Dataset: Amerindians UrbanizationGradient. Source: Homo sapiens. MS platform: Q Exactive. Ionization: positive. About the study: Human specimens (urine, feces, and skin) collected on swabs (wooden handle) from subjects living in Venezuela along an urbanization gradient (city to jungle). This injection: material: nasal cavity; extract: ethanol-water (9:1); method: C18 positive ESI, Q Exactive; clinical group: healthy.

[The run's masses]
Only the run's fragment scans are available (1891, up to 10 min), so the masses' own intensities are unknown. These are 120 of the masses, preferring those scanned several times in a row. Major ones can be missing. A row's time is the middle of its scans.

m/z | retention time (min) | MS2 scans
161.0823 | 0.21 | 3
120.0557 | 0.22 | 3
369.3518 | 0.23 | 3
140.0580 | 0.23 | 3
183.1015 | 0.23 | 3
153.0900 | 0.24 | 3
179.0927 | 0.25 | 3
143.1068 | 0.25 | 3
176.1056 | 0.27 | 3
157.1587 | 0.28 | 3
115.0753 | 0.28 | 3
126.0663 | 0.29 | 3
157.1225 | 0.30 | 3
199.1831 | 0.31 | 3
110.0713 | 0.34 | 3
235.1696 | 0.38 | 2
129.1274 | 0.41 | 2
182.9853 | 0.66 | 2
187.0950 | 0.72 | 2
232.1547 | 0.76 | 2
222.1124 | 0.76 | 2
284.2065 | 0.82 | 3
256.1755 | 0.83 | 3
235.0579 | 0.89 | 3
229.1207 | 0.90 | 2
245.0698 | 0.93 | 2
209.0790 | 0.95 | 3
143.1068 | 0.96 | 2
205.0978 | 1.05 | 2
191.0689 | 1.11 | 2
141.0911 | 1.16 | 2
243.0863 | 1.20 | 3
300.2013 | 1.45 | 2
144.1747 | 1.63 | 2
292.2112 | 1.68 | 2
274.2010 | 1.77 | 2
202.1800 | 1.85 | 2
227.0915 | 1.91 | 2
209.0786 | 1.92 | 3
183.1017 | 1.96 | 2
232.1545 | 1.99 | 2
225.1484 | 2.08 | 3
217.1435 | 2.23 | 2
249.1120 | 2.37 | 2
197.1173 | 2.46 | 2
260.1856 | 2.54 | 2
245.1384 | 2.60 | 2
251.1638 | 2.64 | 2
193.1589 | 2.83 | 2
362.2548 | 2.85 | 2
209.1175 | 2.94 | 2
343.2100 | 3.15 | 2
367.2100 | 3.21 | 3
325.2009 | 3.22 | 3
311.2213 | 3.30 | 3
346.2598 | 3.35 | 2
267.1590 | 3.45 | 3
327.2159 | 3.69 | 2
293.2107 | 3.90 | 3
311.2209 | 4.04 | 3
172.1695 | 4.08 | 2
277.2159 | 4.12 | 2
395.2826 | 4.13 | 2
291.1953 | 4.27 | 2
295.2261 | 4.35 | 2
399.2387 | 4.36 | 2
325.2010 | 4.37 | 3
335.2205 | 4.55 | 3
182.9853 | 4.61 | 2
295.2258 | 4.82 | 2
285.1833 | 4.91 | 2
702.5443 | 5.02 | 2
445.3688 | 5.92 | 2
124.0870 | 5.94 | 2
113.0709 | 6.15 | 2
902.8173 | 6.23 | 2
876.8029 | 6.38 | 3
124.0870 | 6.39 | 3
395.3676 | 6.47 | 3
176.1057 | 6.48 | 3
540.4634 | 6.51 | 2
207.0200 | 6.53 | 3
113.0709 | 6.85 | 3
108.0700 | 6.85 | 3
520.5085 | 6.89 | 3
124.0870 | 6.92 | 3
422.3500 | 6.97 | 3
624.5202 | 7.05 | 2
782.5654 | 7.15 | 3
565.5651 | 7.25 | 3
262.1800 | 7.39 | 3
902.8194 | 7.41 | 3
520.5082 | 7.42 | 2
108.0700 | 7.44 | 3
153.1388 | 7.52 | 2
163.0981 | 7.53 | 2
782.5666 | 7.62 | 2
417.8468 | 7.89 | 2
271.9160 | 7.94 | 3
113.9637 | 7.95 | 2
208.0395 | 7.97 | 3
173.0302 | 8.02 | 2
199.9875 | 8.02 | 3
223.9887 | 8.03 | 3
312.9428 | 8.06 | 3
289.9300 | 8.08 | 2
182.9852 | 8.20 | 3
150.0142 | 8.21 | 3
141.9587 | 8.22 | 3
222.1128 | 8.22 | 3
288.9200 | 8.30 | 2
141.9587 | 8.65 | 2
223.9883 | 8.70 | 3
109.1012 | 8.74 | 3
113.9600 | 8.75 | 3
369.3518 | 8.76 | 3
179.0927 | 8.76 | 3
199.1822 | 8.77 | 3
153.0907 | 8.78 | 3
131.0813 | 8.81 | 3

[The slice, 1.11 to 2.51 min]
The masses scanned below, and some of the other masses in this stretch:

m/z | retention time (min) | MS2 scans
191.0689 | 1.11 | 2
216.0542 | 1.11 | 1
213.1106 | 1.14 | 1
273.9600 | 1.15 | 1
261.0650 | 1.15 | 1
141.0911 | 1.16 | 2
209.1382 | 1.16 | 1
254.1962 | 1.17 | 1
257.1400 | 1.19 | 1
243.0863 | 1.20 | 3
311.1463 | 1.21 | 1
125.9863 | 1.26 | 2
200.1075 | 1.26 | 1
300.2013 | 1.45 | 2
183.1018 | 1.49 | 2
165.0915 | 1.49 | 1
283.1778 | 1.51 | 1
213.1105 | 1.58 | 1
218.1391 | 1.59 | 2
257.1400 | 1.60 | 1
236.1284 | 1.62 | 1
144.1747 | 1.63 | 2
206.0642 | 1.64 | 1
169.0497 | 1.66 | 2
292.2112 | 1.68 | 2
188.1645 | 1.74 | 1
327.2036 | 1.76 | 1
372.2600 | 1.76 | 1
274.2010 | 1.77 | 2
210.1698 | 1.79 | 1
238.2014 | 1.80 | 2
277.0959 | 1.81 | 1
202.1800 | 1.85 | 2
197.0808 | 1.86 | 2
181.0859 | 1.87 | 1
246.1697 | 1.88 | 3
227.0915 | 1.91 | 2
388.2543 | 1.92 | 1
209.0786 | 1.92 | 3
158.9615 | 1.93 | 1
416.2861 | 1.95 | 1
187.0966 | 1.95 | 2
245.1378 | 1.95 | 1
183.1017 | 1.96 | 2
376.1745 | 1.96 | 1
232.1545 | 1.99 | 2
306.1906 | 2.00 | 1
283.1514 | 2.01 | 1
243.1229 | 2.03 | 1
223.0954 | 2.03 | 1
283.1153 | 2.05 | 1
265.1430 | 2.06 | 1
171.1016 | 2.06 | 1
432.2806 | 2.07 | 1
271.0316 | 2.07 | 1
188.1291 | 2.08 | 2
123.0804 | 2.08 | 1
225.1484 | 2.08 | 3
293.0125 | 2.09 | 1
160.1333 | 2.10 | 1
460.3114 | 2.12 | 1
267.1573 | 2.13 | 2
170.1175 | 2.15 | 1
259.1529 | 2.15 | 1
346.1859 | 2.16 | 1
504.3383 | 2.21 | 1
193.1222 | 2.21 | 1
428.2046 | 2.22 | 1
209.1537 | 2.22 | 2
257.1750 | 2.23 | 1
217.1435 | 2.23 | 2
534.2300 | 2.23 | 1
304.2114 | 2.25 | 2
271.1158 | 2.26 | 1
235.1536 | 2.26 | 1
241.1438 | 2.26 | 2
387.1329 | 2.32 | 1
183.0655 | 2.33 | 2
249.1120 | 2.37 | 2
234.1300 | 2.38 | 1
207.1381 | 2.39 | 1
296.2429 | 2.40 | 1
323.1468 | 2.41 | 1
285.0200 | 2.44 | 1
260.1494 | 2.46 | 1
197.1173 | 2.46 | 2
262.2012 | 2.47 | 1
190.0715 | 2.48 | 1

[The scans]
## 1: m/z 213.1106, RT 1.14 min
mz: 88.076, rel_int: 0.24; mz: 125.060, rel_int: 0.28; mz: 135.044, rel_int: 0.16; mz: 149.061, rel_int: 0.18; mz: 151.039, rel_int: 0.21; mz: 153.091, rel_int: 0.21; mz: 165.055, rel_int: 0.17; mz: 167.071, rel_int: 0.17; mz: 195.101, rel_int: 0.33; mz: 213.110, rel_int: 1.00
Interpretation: Ion formula probably C9H18NaO4+. The call may need more than this one scan.

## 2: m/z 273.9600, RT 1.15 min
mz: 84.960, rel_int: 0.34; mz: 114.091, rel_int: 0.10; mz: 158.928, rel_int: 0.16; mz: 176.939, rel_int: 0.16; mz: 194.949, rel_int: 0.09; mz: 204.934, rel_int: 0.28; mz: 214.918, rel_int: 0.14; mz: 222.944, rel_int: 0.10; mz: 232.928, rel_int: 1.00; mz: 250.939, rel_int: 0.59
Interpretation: Reads as inorganic or metal-containing ion. Estimated probability 0.80.

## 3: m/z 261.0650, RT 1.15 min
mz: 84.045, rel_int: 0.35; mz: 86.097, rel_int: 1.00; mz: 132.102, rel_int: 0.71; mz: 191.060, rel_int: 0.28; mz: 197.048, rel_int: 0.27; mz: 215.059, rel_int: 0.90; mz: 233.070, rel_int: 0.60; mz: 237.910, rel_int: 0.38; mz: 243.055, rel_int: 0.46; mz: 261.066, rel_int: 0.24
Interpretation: Reads as metal adduct ion. Estimated probability 0.63.

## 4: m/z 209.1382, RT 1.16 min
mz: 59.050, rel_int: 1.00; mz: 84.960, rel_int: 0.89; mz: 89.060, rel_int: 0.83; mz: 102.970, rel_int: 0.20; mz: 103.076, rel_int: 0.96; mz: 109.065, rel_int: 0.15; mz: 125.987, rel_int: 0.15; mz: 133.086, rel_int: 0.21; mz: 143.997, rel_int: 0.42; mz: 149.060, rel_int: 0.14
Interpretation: Tentatively COCCOCCOCCOCCO or a related isomer (C9H20O5, [M+H]+). Estimated probability 0.52.
Peak assignments: m/z 59.050 C3H7O+ (C6H14O4 lost); m/z 89.060 C4H9O2+ (C5H12O3 lost); m/z 103.076 C5H11O2+ (C4H10O3 lost); m/z 109.065 C7H9O+; m/z 133.086 C6H13O3+ (C3H8O2 lost)
Possible structures for C9H20O5 [M+H]+ (probability): COCCOCCOCCOCCO: 42%; something else: 58%

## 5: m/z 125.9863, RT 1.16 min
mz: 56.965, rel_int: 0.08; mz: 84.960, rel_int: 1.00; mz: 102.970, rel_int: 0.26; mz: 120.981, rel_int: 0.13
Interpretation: Probably not a sample metabolite as such: calcium adduct ion, CaC3H4NO2+. Estimated probability 0.65.

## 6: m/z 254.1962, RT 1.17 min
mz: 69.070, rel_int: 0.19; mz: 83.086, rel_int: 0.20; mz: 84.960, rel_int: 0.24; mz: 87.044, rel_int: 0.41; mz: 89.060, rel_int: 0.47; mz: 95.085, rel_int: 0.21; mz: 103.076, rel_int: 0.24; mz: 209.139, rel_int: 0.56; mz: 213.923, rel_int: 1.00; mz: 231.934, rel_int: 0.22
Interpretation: Ion C11H28NO5+, likely [M+NH4]+ of C11H24O5; structure open. This scan alone may not settle the call. Estimated probability 0.72.
Peak assignments: m/z 69.070 C5H9+; m/z 83.086 C6H11+; m/z 87.044 C4H7O2+; m/z 89.060 C4H9O2+; m/z 95.085 C7H11+; m/z 103.076 C5H11O2+; m/z 209.139 C9H21O5+ (C2H7N lost)

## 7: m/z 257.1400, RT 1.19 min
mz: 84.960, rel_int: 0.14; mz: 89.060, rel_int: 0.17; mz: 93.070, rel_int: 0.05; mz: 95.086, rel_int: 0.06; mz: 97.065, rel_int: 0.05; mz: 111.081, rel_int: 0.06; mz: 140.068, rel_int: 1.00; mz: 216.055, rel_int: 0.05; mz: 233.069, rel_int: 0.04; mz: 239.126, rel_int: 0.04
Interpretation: Fragments with one fitting formula: 111.081 C7H11O+, 95.086 C7H11+, 89.060 C4H9O2+. Commonly read as 89.060 (polyethylene glycol unit), though other structures fit.

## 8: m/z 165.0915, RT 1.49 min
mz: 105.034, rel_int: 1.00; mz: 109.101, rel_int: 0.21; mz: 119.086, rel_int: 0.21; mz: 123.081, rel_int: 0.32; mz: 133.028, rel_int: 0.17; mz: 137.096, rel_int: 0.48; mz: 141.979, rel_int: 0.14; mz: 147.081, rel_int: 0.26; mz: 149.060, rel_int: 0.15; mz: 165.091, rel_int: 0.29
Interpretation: Composition C10H13O2+; not identified further. Estimated probability 1.00.
Peak assignments: m/z 105.034 C7H5O+ (C3H8O lost); m/z 109.101 C8H13+ (C2O2 lost); m/z 119.086 C9H11+ (CH2O2 lost); m/z 123.081 C8H11O+ (C2H2O lost); m/z 137.096 C9H13O+ (CO lost); m/z 147.081 C10H11O+ (H2O lost); m/z 149.060 C9H9O2+ (CH4 lost); m/z 165.091 C10H13O2+ precursor

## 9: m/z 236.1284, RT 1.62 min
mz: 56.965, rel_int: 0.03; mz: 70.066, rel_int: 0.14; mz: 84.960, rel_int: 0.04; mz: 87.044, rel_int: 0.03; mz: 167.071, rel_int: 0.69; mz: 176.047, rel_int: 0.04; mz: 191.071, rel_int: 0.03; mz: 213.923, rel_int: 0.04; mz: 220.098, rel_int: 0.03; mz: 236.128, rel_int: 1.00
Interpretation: Composition C13H18NO3+; not identified further. Estimated probability 0.98.
Peak assignments: m/z 70.066 C4H8N+ (C9H10O3 lost); m/z 87.044 C4H7O2+ (C9H11NO lost); m/z 167.071 C9H11O3+ (C4H7N lost); m/z 191.071 C11H11O3+ (C2H7N lost); m/z 220.098 C12H14NO3+ (CH4 lost); m/z 236.128 C13H18NO3+ precursor

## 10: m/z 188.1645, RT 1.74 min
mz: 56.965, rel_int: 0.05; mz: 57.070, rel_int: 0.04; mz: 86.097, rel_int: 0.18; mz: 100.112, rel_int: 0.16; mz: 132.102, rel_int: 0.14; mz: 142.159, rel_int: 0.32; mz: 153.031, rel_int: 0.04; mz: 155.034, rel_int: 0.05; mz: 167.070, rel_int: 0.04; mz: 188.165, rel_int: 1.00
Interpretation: Ion C10H22NO2+, likely [M+H]+ of C10H21NO2; structure open. Estimated probability 0.95.
Peak assignments: m/z 57.070 C4H9+ (C6H13NO2 lost); m/z 86.097 C5H12N+ (C5H10O2 lost); m/z 100.112 C6H14N+ (C4H8O2 lost); m/z 132.102 C6H14NO2+ (C4H8 lost); m/z 142.159 C9H20N+ (CH2O2 lost); m/z 188.165 C10H22NO2+ precursor
Possible structures for C10H21NO2 [M+H]+ (probability): 2-(dibutylamino)acetic acid, CCCCN(CCCC)CC(=O)O: 36%; something else: 64%

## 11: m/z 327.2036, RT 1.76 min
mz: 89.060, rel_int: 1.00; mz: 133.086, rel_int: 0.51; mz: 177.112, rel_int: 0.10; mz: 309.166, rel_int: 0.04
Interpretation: C14H30O8, seen as [M+H]+; assigned to heptaethylene glycol, OCCOCCOCCOCCOCCOCCOCCO. Estimated probability 0.99. Likely class: Organooxygen compounds.
Peak assignments: m/z 89.060 C4H9O2+; m/z 133.086 C6H13O3+ (C8H18O5 lost); m/z 177.112 C8H17O4+ (C6H14O4 lost)
Possible structures for C14H30O8 [M+H]+ (probability): heptaethylene glycol, OCCOCCOCCOCCOCCOCCOCCO: 99%; something else: 1%

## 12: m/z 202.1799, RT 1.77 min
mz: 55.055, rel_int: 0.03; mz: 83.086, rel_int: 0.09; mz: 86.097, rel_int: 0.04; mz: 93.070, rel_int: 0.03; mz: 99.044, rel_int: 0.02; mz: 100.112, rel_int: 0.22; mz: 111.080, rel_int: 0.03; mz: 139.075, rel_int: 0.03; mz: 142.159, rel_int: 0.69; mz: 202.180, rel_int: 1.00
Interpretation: Composition C11H24NO2+; not identified further. Estimated probability 1.00. Likely class: Carboxylic acids and derivatives.
Peak assignments: m/z 83.086 C6H11+ (C5H13NO2 lost); m/z 86.097 C5H12N+ (C6H12O2 lost); m/z 100.112 C6H14N+ (C5H10O2 lost); m/z 111.080 C7H11O+; m/z 142.159 C9H20N+ (C2H4O2 lost); m/z 202.180 C11H24NO2+ precursor

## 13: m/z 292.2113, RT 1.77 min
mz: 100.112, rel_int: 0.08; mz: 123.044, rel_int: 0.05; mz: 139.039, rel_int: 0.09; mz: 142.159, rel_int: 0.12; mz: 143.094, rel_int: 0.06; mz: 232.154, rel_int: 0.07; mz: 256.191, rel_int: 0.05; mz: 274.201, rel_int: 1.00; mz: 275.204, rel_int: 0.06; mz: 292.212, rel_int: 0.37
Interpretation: Ion C14H30NO5+, likely [M+H]+ of C14H29NO5; structure open. Estimated probability 0.96.
Peak assignments: m/z 100.112 C6H14N+ (C8H16O5 lost); m/z 123.044 C7H7O2+; m/z 139.039 C7H7O3+; m/z 142.159 C9H20N+ (C5H10O5 lost); m/z 232.154 C11H22NO4+ (C3H8O lost); m/z 256.191 C14H26NO3+ (2 H2O lost); m/z 274.201 C14H28NO4+ (H2O lost); m/z 292.212 C14H30NO5+ precursor

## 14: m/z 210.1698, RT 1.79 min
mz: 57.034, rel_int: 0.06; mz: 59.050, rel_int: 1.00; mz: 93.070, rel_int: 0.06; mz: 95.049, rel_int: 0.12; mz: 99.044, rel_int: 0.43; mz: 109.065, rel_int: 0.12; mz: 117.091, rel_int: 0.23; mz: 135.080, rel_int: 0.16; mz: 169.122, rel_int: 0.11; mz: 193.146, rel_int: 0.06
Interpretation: Ion C9H24NO4+, likely [M+NH4]+ of C9H20O4; structure open. Estimated probability 0.91. Likely class: Organooxygen compounds.
Peak assignments: m/z 57.034 C3H5O+; m/z 59.050 C3H7O+; m/z 93.070 C7H9+; m/z 95.049 C6H7O+; m/z 99.044 C5H7O2+; m/z 109.065 C7H9O+; m/z 117.091 C6H13O2+

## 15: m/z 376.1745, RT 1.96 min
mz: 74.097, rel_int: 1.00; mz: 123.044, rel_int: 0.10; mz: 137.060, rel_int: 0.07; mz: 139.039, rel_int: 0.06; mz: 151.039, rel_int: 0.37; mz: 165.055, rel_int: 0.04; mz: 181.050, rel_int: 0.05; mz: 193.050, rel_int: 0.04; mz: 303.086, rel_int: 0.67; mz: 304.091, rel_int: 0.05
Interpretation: Ion C20H26NO6+, likely [M+H]+ of C20H25NO6; structure open. Estimated probability 0.95. Likely class: Flavonoids.
Peak assignments: m/z 74.097 C4H12N+; m/z 123.044 C7H7O2+; m/z 137.060 C8H9O2+; m/z 139.039 C7H7O3+; m/z 151.039 C8H7O3+; m/z 165.055 C9H9O3+; m/z 181.050 C9H9O4+ (C11H17NO2 lost); m/z 193.050 C10H9O4+ (C10H17NO2 lost); m/z 303.086 C16H15O6+ (C4H11N lost)
Possible structures for C20H25NO6 [M+H]+ (probability): CCN(CC)Cc1c(O)cc(O)c2c1OC(c1ccc(O)c(O)c1)C(O)C2 (in silico): 10%; something else: 90%

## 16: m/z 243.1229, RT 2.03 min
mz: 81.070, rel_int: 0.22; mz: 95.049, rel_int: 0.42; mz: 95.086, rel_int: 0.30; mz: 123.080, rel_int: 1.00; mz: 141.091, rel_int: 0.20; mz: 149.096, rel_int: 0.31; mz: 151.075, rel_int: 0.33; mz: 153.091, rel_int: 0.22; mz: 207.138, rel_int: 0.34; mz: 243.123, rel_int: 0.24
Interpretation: Ion C12H19O5+, likely [M+H]+ of C12H18O5; structure open. Estimated probability 0.87.
Peak assignments: m/z 81.070 C6H9+ (C6H10O5 lost); m/z 95.049 C6H7O+ (C6H12O4 lost); m/z 95.086 C7H11+ (C5H8O5 lost); m/z 123.080 C8H11O+ (C4H8O4 lost); m/z 141.091 C8H13O2+ (C4H6O3 lost); m/z 149.096 C10H13O+ (C2H6O4 lost); m/z 151.075 C9H11O2+ (C3H8O3 lost); m/z 153.091 C9H13O2+ (C3H6O3 lost); m/z 243.123 C12H19O5+ precursor

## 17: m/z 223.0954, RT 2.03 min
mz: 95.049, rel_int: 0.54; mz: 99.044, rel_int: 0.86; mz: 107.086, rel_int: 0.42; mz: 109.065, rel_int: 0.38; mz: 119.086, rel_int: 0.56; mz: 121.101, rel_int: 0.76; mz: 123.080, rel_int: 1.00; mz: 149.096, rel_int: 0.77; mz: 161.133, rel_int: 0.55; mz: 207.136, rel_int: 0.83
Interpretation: Ion C12H15O4+, likely [M+H]+ of C12H14O4; structure open. This scan alone may not settle the call. Estimated probability 0.74.
Peak assignments: m/z 95.049 C6H7O+ (C6H8O3 lost); m/z 99.044 C5H7O2+ (C7H8O2 lost); m/z 107.086 C8H11+ (C4H4O4 lost); m/z 109.065 C7H9O+ (C5H6O3 lost); m/z 119.086 C9H11+ (C3H4O4 lost); m/z 123.080 C8H11O+ (C4H4O3 lost); m/z 149.096 C10H13O+ (C2H2O3 lost)

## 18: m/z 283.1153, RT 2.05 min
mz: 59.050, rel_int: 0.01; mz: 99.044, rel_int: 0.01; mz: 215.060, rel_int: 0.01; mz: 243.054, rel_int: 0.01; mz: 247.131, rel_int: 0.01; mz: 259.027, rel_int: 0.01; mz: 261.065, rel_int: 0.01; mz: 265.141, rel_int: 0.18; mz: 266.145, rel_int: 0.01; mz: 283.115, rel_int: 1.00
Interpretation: Composition C12H20NaO6+; not identified further. This ion alone may not settle the call.

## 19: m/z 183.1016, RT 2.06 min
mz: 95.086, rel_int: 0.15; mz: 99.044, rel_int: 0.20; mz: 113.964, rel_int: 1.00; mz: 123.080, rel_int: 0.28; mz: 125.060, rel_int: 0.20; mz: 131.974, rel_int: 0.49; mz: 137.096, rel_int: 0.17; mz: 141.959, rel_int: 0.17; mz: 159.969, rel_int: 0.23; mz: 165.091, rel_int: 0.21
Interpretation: Ion C10H15O3+, likely [M+H]+ of C10H14O3; structure open. Much of the strong signal is not assigned to this ion.

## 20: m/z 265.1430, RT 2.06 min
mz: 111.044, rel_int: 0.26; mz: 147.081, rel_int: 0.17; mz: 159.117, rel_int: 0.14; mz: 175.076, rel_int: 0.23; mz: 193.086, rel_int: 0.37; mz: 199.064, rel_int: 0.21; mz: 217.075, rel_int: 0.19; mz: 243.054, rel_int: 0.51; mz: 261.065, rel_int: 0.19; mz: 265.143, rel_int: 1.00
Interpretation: Composition C15H21O4+; not identified further. This scan alone may not settle the call. Estimated probability 0.96.
Peak assignments: m/z 111.044 C6H7O2+ (C9H14O2 lost); m/z 147.081 C10H11O+ (C5H10O3 lost); m/z 159.117 C12H15+ (C3H6O4 lost); m/z 175.076 C11H11O2+ (C4H10O2 lost); m/z 193.086 C11H13O3+ (C4H8O lost); m/z 265.143 C15H21O4+ precursor

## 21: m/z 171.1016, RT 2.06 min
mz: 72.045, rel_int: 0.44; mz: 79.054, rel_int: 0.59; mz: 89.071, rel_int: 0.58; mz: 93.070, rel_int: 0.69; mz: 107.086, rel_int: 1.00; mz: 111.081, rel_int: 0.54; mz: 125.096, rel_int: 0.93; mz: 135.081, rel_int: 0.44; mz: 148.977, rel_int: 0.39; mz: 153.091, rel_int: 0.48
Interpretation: Ion C9H15O3+, likely [M+H]+ of C9H14O3; structure open. Estimated probability 0.78.
Peak assignments: m/z 79.054 C6H7+ (C3H8O3 lost); m/z 93.070 C7H9+ (C2H6O3 lost); m/z 107.086 C8H11+ (CH2O2 + H2O lost); m/z 111.081 C7H11O+ (C2H4O2 lost); m/z 125.096 C8H13O+ (CH2O2 lost); m/z 135.081 C9H11O+ (2 H2O lost); m/z 153.091 C9H13O2+ (H2O lost)

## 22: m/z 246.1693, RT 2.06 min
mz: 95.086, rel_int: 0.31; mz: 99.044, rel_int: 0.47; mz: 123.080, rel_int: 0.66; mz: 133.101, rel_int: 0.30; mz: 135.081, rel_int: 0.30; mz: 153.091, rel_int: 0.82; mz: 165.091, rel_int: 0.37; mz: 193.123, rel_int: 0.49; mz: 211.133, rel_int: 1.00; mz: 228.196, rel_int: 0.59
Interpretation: Ion formula probably C12H24NO4+. Estimated probability 0.87.
Peak assignments: m/z 95.086 C7H11+ (C5H13NO4 lost); m/z 99.044 C5H7O2+ (C7H17NO2 lost); m/z 123.080 C8H11O+; m/z 133.101 C10H13+; m/z 135.081 C9H11O+; m/z 153.091 C9H13O2+; m/z 165.091 C10H13O2+; m/z 193.123 C12H17O2+ (2 H2O + NH3 lost); m/z 211.133 C12H19O3+ (H2O + NH3 lost)

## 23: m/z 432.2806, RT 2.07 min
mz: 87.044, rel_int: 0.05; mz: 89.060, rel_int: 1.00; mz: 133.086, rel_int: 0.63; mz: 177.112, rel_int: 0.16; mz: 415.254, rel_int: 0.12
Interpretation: [M+NH4]+ of C18H38O10, probably Nonaethylene glycol, OCCOCCOCCOCCOCCOCCOCCOCCOCCO. Estimated probability 0.88. Likely class: Organooxygen compounds.
Peak assignments: m/z 87.044 C4H7O2+; m/z 89.060 C4H9O2+; m/z 133.086 C6H13O3+; m/z 177.112 C8H17O4+; m/z 415.254 C18H39O10+ (NH3 lost)
Possible structures for C18H38O10 [M+NH4]+ (probability): Nonaethylene glycol, OCCOCCOCCOCCOCCOCCOCCOCCOCCO: 88%; something else: 12%

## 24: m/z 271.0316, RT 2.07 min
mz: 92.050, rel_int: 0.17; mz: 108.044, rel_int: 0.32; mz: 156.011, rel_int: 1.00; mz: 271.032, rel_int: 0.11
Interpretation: sulfamethizole, C9H10N4O2S2, [M+H]+, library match (level 2). SMILES Cc1nnc(NS(=O)(=O)c2ccc(N)cc2)s1.
Peak assignments: m/z 92.050 C6H6N+ (C3H5N3O2S2 lost); m/z 108.044 C6H6NO+ (C3H5N3OS2 lost); m/z 156.011 C6H6NO2S+ (C3H5N3S lost); m/z 271.032 C9H11N4O2S2+ precursor

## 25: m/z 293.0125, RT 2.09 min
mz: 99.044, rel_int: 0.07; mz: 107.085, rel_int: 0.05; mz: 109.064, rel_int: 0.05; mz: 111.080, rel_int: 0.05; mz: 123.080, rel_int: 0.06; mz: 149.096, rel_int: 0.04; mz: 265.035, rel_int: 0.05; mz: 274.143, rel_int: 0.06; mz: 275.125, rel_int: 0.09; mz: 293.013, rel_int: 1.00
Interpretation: Elutes with scan 24, and together they fit one molecule, C9H10N4O2S2, as [M+H]+ there and [M+Na]+ here. The ion is then C9H10N4NaO2S2+.

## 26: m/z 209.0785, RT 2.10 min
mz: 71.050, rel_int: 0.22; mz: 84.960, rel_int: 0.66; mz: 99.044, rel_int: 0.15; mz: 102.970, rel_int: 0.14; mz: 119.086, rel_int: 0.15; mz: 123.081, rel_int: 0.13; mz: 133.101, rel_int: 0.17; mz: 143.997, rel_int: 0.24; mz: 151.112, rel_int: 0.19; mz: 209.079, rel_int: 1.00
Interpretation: Ion formula probably C9H14NaO4+.

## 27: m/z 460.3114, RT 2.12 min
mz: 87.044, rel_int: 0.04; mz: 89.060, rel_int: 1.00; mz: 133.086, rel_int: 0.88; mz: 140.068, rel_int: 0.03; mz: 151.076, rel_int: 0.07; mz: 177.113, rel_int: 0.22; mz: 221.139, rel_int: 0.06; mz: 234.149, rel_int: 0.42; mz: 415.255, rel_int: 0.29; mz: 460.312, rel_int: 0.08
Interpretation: Ion formula probably C20H46NO10+. Estimated probability 0.90.
Peak assignments: m/z 89.060 C4H9O2+; m/z 133.086 C6H13O3+; m/z 151.076 C9H11O2+; m/z 177.113 C8H17O4+; m/z 221.139 C10H21O5+; m/z 234.149 C14H20NO2+; m/z 415.255 C18H39O10+ (C2H7N lost); m/z 460.312 C20H46NO10+ precursor

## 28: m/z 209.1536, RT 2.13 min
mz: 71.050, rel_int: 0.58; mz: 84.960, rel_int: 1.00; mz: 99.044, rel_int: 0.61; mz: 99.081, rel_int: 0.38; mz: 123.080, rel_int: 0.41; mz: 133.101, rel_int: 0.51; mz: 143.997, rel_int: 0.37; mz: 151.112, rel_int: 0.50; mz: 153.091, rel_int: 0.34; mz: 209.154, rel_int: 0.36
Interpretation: Ion C13H21O2+, likely [M+H]+ of C13H20O2; structure open. Estimated probability 0.79.
Peak assignments: m/z 71.050 C4H7O+ (C9H14O lost); m/z 99.044 C5H7O2+ (C8H14 lost); m/z 99.081 C6H11O+ (C7H10O lost); m/z 123.080 C8H11O+ (C5H10O lost); m/z 133.101 C10H13+ (C3H8O2 lost); m/z 151.112 C10H15O+ (C3H6O lost); m/z 153.091 C9H13O2+ (C4H8 lost); m/z 209.154 C13H21O2+ precursor
Possible structures for C13H20O2 [M+H]+ (probability): CC(=O)C=CC12OC1(C)CCCC2(C)C: 5%; CC(=O)C=CC1C(C)=CC(O)CC1(C)C: 5%; something else: 90%

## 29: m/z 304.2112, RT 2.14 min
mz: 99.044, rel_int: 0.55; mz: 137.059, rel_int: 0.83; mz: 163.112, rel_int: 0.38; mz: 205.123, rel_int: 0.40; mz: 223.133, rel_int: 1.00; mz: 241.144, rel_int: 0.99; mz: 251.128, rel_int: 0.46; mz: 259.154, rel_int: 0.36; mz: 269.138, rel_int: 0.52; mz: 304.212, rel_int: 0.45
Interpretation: Ion formula probably C15H30NO5+. This scan alone may not settle the call. Estimated probability 0.65.
Peak assignments: m/z 99.044 C5H7O2+; m/z 137.059 C8H9O2+; m/z 163.112 C11H15O+; m/z 205.123 C13H17O2+; m/z 223.133 C13H19O3+; m/z 241.144 C13H21O4+; m/z 259.154 C13H23O5+ (C2H7N lost); m/z 304.212 C15H30NO5+ precursor

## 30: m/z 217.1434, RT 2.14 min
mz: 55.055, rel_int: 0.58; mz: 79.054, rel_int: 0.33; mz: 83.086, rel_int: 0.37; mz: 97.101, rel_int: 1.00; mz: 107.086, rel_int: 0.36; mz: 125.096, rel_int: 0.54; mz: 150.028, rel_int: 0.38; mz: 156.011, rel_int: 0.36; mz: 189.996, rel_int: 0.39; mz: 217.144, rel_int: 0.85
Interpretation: Tentatively the lipid MG 8:1 (C11H20O4, [M+H]+). Estimated probability 0.54.
Peak assignments: m/z 55.055 C4H7+ (C7H14O4 lost); m/z 79.054 C6H7+; m/z 83.086 C6H11+ (C5H10O4 lost); m/z 97.101 C7H13+ (C4H8O4 lost); m/z 107.086 C8H11+; m/z 125.096 C8H13O+ (C3H8O3 lost); m/z 217.144 C11H21O4+ precursor

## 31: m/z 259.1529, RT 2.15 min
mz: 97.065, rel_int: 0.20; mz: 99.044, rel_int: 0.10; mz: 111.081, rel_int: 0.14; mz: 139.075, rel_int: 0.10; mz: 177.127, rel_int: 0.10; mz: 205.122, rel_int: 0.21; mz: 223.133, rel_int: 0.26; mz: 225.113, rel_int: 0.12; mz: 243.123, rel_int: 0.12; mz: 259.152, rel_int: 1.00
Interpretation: Mass differences fit 3 H2O to 205.122. Tentative formulas, best first: C13H23O5+ 0.85. Top candidate: [M+H]+ of C13H22O5. If C13H23O5+: fragments: 243.123 C12H19O5+, 225.113 C12H17O4+, 223.133 C13H19O3+, 205.122 C13H17O2+, 177.127 C12H17O+, 139.075 C8H11O2+, 111.081 C7H11O+, 99.044 C5H7O2+, 97.065 C6H9O+. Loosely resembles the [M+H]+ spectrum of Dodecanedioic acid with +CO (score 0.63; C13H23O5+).

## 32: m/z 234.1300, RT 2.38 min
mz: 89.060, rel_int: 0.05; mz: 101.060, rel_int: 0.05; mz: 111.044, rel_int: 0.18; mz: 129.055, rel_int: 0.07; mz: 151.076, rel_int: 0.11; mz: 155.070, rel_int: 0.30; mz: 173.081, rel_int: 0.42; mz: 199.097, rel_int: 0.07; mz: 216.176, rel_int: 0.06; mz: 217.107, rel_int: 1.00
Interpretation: No annotation.

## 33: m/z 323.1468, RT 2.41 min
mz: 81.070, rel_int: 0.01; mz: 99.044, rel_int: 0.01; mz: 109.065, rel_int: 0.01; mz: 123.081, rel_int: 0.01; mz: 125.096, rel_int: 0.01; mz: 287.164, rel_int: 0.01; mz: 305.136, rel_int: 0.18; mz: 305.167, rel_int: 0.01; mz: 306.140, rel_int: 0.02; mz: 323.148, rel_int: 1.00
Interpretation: Ion C15H24NaO6+, likely [M+Na]+ of C15H24O6; structure open. Estimated probability 0.94.
Peak assignments: m/z 81.070 C6H9+; m/z 99.044 C5H7O2+; m/z 123.081 C8H11O+; m/z 125.096 C8H13O+ (C7H11NaO5 lost); m/z 305.136 C15H22NaO5+ (H2O lost); m/z 323.148 C15H24NaO6+ precursor

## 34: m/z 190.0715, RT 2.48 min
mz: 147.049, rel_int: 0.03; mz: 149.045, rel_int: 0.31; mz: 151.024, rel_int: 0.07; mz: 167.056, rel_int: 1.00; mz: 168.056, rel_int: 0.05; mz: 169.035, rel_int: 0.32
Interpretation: Reads as siloxane background ion. Estimated probability 0.95.

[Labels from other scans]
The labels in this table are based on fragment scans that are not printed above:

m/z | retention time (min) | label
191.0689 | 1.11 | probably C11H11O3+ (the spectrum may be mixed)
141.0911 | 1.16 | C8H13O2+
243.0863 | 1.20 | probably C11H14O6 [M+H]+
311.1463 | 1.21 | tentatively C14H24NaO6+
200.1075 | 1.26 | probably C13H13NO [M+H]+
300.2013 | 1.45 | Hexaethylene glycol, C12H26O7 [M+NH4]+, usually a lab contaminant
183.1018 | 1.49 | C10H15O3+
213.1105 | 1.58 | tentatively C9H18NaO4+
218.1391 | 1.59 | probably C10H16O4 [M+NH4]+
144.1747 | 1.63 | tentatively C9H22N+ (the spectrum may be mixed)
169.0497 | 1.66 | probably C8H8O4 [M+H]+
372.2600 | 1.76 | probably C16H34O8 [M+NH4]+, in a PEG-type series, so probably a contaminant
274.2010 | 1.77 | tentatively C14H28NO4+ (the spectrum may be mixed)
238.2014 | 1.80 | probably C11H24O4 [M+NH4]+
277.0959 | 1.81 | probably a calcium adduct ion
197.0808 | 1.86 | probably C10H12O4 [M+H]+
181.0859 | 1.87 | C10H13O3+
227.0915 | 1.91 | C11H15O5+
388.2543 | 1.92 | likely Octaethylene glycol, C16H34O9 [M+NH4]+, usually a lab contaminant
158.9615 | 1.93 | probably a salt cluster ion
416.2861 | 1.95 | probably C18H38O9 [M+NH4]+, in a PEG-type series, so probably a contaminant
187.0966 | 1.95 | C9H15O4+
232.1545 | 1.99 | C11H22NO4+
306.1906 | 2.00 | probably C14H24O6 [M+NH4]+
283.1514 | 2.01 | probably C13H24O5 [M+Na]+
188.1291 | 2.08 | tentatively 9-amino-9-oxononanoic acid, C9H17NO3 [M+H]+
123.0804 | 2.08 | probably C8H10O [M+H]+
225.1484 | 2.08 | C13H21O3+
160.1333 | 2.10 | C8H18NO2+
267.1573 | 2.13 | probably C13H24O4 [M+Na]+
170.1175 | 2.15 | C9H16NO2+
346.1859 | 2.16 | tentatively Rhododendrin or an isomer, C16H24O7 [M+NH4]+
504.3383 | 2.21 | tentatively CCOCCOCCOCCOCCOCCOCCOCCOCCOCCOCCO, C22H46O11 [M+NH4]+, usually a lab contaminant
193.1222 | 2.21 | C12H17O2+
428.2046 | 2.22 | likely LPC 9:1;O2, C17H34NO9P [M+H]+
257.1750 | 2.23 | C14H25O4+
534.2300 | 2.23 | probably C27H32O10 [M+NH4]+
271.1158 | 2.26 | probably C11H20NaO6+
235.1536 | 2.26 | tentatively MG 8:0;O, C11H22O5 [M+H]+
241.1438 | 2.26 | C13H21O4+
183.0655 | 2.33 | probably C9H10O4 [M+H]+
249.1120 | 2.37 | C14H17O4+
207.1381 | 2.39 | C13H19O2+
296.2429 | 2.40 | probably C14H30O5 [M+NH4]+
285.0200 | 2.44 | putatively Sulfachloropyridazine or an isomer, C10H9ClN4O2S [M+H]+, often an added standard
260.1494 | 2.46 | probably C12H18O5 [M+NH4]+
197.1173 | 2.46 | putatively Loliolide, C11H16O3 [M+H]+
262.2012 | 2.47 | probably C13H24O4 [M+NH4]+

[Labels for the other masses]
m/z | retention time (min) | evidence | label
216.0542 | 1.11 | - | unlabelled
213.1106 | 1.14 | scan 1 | tentatively C9H18NaO4+
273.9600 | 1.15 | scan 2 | probably an inorganic or metal-containing ion
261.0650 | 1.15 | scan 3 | probably a metal adduct ion
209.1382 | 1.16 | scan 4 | tentatively COCCOCCOCCOCCO or an isomer, C9H20O5 [M+H]+, usually a lab contaminant
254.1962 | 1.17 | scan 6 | probably C11H24O5 [M+NH4]+
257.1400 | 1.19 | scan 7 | unlabelled
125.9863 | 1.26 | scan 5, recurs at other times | probably a calcium adduct ion (perhaps background, or a peak's tail)
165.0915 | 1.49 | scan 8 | C10H13O2+
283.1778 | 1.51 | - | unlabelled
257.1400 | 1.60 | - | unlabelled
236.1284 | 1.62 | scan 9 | C13H18NO3+
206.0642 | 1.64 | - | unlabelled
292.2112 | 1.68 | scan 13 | probably C14H29NO5 [M+H]+
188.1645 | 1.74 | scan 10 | probably C10H21NO2 [M+H]+
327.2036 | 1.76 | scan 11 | heptaethylene glycol, C14H30O8 [M+H]+, usually a lab contaminant
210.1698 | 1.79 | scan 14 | probably C9H20O4 [M+NH4]+
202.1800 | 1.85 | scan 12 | C11H24NO2+
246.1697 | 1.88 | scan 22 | tentatively C12H24NO4+
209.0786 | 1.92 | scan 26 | tentatively C9H14NaO4+
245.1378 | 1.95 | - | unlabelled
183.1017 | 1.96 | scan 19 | probably C10H14O3 [M+H]+ (the spectrum may be mixed)
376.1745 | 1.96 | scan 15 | probably C20H25NO6 [M+H]+
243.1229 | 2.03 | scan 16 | probably C12H18O5 [M+H]+
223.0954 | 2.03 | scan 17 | probably C12H14O4 [M+H]+
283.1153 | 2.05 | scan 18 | probably C12H20NaO6+
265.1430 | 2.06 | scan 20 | probably C15H21O4+
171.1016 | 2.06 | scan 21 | probably C9H14O3 [M+H]+
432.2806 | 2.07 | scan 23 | likely Nonaethylene glycol, C18H38O10 [M+NH4]+, usually a lab contaminant
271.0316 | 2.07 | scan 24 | putatively sulfamethizole, C9H10N4O2S2 [M+H]+, often an added standard
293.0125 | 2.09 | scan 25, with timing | probably [M+Na]+ of the molecule that gives 271.0316 (putatively sulfamethizole), often an added standard
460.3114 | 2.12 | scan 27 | tentatively C20H46NO10+, in a PEG-type series, so probably a contaminant
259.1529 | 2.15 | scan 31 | unlabelled
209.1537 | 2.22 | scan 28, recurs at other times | probably C13H20O2 [M+H]+ (perhaps background, or a peak's tail)
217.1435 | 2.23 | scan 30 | tentatively MG 8:1, C11H20O4 [M+H]+
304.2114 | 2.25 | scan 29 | tentatively C15H30NO5+
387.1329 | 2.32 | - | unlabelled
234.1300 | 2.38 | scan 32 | unlabelled
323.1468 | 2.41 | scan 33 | probably C15H24O6 [M+Na]+
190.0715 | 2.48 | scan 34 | probably a siloxane background ion

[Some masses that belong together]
- At 2.07 min, 2 masses probably come from one molecule, putatively sulfamethizole (C9H10N4O2S2), often an added standard: 271.0316 [M+H]+ and 293.0125 [M+Na]+.